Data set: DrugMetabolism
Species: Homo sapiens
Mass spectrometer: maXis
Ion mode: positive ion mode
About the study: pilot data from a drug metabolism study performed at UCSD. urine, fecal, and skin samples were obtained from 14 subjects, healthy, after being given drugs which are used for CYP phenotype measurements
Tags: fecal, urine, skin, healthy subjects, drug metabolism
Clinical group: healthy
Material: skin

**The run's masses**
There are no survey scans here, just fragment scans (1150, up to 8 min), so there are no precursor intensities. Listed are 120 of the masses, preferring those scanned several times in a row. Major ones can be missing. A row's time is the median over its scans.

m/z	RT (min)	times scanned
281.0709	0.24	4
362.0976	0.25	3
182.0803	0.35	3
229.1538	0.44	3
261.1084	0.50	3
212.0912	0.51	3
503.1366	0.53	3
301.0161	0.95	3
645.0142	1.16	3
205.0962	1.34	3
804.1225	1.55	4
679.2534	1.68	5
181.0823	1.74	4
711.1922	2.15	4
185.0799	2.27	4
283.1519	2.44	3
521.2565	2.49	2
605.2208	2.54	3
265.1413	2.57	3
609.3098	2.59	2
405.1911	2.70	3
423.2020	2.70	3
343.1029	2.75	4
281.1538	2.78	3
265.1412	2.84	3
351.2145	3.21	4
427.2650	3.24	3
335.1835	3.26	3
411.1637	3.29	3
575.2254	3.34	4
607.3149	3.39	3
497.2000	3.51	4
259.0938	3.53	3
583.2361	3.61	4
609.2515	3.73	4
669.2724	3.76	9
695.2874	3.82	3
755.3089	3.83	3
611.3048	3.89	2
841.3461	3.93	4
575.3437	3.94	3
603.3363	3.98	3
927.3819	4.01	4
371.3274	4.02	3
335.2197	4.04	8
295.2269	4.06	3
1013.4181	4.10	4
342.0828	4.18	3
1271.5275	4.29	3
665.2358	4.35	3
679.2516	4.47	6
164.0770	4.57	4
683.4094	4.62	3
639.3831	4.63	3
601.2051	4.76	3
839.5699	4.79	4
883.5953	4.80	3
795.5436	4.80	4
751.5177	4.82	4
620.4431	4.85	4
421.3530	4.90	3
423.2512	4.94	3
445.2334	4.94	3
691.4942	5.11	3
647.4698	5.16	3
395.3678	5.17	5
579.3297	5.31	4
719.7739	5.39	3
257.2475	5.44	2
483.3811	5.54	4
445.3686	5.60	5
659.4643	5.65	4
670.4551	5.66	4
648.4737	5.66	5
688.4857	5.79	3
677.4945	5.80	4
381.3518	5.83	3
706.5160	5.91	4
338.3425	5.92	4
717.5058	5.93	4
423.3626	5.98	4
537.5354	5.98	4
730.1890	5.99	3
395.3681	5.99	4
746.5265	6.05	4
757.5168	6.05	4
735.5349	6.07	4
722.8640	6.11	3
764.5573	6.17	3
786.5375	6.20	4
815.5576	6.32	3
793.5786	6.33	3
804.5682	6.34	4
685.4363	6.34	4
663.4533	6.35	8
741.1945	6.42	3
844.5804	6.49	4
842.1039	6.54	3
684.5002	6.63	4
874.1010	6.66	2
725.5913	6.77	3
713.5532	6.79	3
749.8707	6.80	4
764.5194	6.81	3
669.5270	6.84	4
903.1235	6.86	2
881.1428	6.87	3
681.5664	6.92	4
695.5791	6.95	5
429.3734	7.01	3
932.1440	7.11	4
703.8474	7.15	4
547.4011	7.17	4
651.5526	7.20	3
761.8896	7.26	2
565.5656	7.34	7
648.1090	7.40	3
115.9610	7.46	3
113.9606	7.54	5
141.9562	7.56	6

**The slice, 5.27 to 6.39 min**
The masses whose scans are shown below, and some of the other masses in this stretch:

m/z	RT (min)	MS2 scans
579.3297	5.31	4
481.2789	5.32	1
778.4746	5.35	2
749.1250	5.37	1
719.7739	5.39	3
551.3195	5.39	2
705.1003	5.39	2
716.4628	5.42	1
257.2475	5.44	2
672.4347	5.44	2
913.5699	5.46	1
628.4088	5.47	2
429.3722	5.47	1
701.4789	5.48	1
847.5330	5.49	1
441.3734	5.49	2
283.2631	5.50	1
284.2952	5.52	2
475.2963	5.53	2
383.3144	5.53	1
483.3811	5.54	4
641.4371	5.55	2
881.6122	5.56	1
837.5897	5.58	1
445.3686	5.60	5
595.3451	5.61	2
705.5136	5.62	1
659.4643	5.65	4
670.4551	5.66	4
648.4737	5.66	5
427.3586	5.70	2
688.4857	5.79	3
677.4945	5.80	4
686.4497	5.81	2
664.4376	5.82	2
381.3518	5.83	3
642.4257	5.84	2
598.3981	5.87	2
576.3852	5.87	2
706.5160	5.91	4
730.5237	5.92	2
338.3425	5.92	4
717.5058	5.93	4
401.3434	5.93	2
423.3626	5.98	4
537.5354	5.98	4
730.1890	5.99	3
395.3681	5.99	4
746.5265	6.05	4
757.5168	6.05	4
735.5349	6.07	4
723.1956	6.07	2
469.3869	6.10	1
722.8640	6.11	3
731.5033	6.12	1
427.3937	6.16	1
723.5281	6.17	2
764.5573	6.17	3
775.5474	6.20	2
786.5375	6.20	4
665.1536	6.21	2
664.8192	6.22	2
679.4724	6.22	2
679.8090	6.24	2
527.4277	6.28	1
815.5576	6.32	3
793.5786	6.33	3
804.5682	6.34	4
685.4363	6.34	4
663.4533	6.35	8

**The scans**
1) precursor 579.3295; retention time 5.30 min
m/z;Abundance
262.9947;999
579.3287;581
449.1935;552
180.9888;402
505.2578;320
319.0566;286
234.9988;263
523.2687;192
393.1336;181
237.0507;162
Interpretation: Best ion formula, uncertain: C28H52O10P+. Estimated probability 0.67.
Peaks:
m/z 579.3287 precursor
m/z 523.2687 C24H44O10P+ loss of C4H8
m/z 505.2578 C24H42O9P+ loss of C4H10O
m/z 449.1935 C20H34O9P+
m/z 237.0507 C8H14O6P+
m/z 234.9988 C7H8O7P+
m/z 180.9888 C4H6O6P+

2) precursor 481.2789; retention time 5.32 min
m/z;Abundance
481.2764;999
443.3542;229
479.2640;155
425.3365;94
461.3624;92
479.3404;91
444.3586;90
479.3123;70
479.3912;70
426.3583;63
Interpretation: No confident match or formula.

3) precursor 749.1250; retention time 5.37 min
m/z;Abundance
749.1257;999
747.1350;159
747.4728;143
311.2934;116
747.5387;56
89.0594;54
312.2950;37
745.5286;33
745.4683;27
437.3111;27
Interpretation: By mass alone: 89.0594 C4H9O2+. Possible markers: 89.0594 (polyethylene glycol unit).

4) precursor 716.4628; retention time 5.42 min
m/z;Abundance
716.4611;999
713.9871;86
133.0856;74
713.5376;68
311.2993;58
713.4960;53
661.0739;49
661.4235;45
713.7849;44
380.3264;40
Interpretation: Best ion formula, uncertain: C34H70NO12S+. This scan alone may not settle the call.

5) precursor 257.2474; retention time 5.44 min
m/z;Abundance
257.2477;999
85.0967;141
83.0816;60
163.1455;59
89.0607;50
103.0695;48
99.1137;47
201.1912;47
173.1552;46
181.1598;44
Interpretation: Best ion formula, uncertain: C16H33O2+.

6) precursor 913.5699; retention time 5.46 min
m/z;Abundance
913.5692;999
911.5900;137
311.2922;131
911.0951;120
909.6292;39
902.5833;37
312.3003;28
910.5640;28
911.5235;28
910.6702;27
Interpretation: Best ion formula, uncertain: C40H85N2O20+. This ion alone may not settle the call.

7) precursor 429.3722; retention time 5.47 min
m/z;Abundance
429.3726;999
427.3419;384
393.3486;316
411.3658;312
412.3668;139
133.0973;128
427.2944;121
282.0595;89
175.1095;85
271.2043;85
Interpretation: Best ion formula, uncertain: C29H49O2+.

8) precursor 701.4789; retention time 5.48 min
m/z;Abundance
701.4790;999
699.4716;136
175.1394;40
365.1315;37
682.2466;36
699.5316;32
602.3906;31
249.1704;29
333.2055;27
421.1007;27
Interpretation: Best ion formula, uncertain: C36H70NaO11+. This scan alone may not settle the call.

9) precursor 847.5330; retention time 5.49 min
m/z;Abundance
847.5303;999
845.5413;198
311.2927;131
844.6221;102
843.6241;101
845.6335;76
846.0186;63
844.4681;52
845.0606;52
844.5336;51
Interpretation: Best ion formula, uncertain: C45H81KN2O8P+. This ion alone may not settle the call.

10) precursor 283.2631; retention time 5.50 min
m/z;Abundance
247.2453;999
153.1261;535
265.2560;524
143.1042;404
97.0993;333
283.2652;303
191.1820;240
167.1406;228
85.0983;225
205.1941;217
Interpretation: Composition C18H35O2+; not identified further. This scan alone may not settle the call.

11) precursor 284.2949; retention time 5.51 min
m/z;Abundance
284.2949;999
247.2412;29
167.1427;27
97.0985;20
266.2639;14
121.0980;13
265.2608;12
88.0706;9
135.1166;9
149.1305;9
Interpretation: Best ion formula, uncertain: C18H38NO+.

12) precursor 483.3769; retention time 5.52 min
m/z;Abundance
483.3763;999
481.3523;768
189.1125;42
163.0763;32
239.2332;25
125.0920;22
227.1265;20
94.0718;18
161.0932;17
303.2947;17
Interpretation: Best ion formula, uncertain: C30H52NaO3+. This scan alone may not settle the call.

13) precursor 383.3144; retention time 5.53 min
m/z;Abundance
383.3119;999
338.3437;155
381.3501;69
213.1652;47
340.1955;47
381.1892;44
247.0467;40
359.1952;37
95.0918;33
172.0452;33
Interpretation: Composition C21H44NaO4+; not identified further. This ion alone may not settle the call.

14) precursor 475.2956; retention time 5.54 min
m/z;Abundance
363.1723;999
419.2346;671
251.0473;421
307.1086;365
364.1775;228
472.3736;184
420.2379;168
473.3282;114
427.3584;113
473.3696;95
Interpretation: Tentatively bis(2,4-ditert-butylphenyl) hydrogen phosphate, CC(C)(C)c1ccc(OP(=O)(O)Oc2ccc(C(C)(C)C)cc2C(C)(C)C)c(C(C)(C)C)c1 (C28H43O4P, [M+H]+). Estimated probability 0.55.
Chance of each structure for C28H43O4P [M+H]+:
0.55 bis(2,4-ditert-butylphenyl) hydrogen phosphate, CC(C)(C)c1ccc(OP(=O)(O)Oc2ccc(C(C)(C)C)cc2C(C)(C)C)c(C(C)(C)C)c1
0.04 bis(3,5-ditert-butylphenyl) hydrogen phosphate, CC(C)(C)c1cc(OP(=O)(O)Oc2cc(C(C)(C)C)cc(C(C)(C)C)c2)cc(C(C)(C)C)c1
0.41 other
Peaks:
m/z 419.2346 C24H36O4P+ loss of C4H8
m/z 363.1723 C20H28O4P+
m/z 307.1086 C16H20O4P+

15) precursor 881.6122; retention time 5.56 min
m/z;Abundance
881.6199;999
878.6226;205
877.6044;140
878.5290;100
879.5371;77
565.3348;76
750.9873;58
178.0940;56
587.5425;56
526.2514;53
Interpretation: Best ion formula, uncertain: C44H90NaO15+. This ion alone may not settle the call.

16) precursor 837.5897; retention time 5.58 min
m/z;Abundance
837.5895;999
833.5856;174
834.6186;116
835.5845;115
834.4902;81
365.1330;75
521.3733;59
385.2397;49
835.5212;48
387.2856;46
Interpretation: Best ion formula, uncertain: C42H86NaO14+. This ion alone may not settle the call.

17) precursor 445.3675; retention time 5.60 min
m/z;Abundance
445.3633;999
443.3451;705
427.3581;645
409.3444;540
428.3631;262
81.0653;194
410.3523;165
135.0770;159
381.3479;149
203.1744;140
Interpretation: Best ion formula, uncertain: C29H49O3+.

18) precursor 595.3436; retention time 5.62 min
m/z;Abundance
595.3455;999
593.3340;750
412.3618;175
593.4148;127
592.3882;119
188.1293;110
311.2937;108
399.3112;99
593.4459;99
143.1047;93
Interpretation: Best ion formula, uncertain: C30H52NaO10+. This ion alone may not settle the call.

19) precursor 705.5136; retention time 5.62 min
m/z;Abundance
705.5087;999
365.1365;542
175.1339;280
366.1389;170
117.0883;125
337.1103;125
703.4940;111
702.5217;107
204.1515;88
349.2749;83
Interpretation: Best ion formula, uncertain: C36H74NaO11+. This ion alone may not settle the call.

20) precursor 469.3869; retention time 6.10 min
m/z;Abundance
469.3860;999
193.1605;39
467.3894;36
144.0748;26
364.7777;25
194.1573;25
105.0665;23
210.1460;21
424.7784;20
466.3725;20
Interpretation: Best ion formula, uncertain: C26H54NaO5+. This ion alone may not settle the call.

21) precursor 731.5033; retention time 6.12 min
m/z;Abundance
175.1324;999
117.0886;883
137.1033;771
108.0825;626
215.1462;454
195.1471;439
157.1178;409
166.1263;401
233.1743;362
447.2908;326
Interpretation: Best ion formula, uncertain: C41H73NaO7P+. This ion alone may not settle the call. Much of the strong signal is not assigned to this ion.

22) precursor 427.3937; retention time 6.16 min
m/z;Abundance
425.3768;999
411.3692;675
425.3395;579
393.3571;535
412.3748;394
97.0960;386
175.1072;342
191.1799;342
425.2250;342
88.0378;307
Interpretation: Best ion formula, uncertain: C30H51O+. Much of the strong signal is not assigned to this ion.

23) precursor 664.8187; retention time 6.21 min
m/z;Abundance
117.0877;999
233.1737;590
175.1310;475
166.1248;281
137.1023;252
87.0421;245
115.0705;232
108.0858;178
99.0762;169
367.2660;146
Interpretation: By mass alone: 87.0421 C4H7O2+.

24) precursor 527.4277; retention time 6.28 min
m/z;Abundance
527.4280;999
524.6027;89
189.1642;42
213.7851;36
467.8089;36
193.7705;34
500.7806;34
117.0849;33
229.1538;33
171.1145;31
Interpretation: Best ion formula, uncertain: C29H60NaO6+. This ion alone may not settle the call.

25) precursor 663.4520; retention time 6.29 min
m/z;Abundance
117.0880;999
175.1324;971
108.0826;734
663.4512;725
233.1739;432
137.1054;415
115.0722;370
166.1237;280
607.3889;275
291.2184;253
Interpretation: Composition C42H64O4P+; not identified further. This scan alone may not settle the call. Much of the strong signal is not assigned to this ion.

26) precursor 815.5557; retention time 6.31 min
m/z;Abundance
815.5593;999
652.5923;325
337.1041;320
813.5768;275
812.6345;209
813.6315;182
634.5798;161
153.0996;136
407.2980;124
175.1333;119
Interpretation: Composition C46H81NaO8P+; not identified further. This ion alone may not settle the call.

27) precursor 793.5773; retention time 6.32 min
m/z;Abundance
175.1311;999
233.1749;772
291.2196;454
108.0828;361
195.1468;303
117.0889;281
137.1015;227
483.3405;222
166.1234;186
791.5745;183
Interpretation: Best ion formula, uncertain: C44H83NaO8P+. This ion alone may not settle the call. Estimated probability 0.77.
Peaks:
m/z 233.1749 C12H25O4+
m/z 175.1311 C9H19O3+
m/z 117.0889 C6H13O2+

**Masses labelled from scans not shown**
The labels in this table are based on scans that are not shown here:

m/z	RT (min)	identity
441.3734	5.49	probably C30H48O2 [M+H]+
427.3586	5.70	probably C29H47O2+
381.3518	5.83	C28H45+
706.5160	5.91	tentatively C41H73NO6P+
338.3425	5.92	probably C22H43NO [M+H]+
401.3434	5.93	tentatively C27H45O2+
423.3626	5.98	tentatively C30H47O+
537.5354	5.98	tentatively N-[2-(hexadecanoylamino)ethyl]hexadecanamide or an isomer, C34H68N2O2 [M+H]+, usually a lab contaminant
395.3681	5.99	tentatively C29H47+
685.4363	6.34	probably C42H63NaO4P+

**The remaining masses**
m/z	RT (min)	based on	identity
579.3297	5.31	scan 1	tentatively C28H52O10P+
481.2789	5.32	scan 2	unlabelled
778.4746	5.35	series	probably a PEG-type polymer or detergent, in a series with steps of C2H4O
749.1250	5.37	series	probably a PEG-type polymer or detergent, in a series with steps of C2H4O
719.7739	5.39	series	probably a PEG-type polymer or detergent, in a series with steps of C2H4O
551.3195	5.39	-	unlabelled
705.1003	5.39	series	probably a PEG-type polymer or detergent, in a series with steps of C2H4O
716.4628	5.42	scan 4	tentatively C34H70NO12S+, in a PEG-type series, so probably a contaminant
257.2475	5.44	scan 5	tentatively C16H33O2+
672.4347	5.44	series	probably a PEG-type polymer or detergent, in a series with steps of C2H4O
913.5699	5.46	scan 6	tentatively C40H85N2O20+
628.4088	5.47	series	probably a PEG-type polymer or detergent, in a series with steps of C2H4O
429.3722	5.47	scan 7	tentatively C29H49O2+
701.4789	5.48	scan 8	tentatively C36H70NaO11+
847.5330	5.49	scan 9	tentatively C45H81KN2O8P+
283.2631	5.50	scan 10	probably C18H35O2+
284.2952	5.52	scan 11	tentatively C18H38NO+
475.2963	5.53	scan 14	tentatively bis(2,4-ditert-butylphenyl) hydrogen phosphate, C28H43O4P [M+H]+, usually a lab contaminant
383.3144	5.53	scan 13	probably C21H44NaO4+
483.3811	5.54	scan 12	tentatively C30H52NaO3+
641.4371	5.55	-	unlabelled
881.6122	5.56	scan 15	tentatively C44H90NaO15+
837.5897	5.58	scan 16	tentatively C42H86NaO14+
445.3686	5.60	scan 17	tentatively C29H49O3+
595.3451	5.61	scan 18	tentatively C30H52NaO10+
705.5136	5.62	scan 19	tentatively C36H74NaO11+
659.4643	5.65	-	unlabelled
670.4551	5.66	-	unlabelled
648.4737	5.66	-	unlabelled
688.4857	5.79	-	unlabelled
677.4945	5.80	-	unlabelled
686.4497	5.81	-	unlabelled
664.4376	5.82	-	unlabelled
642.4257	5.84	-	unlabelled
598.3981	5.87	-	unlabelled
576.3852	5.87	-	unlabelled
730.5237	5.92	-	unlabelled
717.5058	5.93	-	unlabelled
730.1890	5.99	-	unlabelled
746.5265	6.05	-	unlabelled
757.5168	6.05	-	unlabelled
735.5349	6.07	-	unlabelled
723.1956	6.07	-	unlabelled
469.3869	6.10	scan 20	tentatively C26H54NaO5+
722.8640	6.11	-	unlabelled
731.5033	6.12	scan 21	tentatively C41H73NaO7P+ (the spectrum may be mixed)
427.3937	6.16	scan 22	tentatively C30H51O+ (the spectrum may be mixed)
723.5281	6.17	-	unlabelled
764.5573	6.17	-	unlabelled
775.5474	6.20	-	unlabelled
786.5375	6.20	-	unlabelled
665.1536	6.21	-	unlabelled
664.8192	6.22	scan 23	unlabelled
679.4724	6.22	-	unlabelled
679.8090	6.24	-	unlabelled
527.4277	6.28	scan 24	tentatively C29H60NaO6+
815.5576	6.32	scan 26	probably C46H81NaO8P+
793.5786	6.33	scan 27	tentatively C44H83NaO8P+
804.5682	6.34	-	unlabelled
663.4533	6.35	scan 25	probably C42H64O4P+ (the spectrum may be mixed)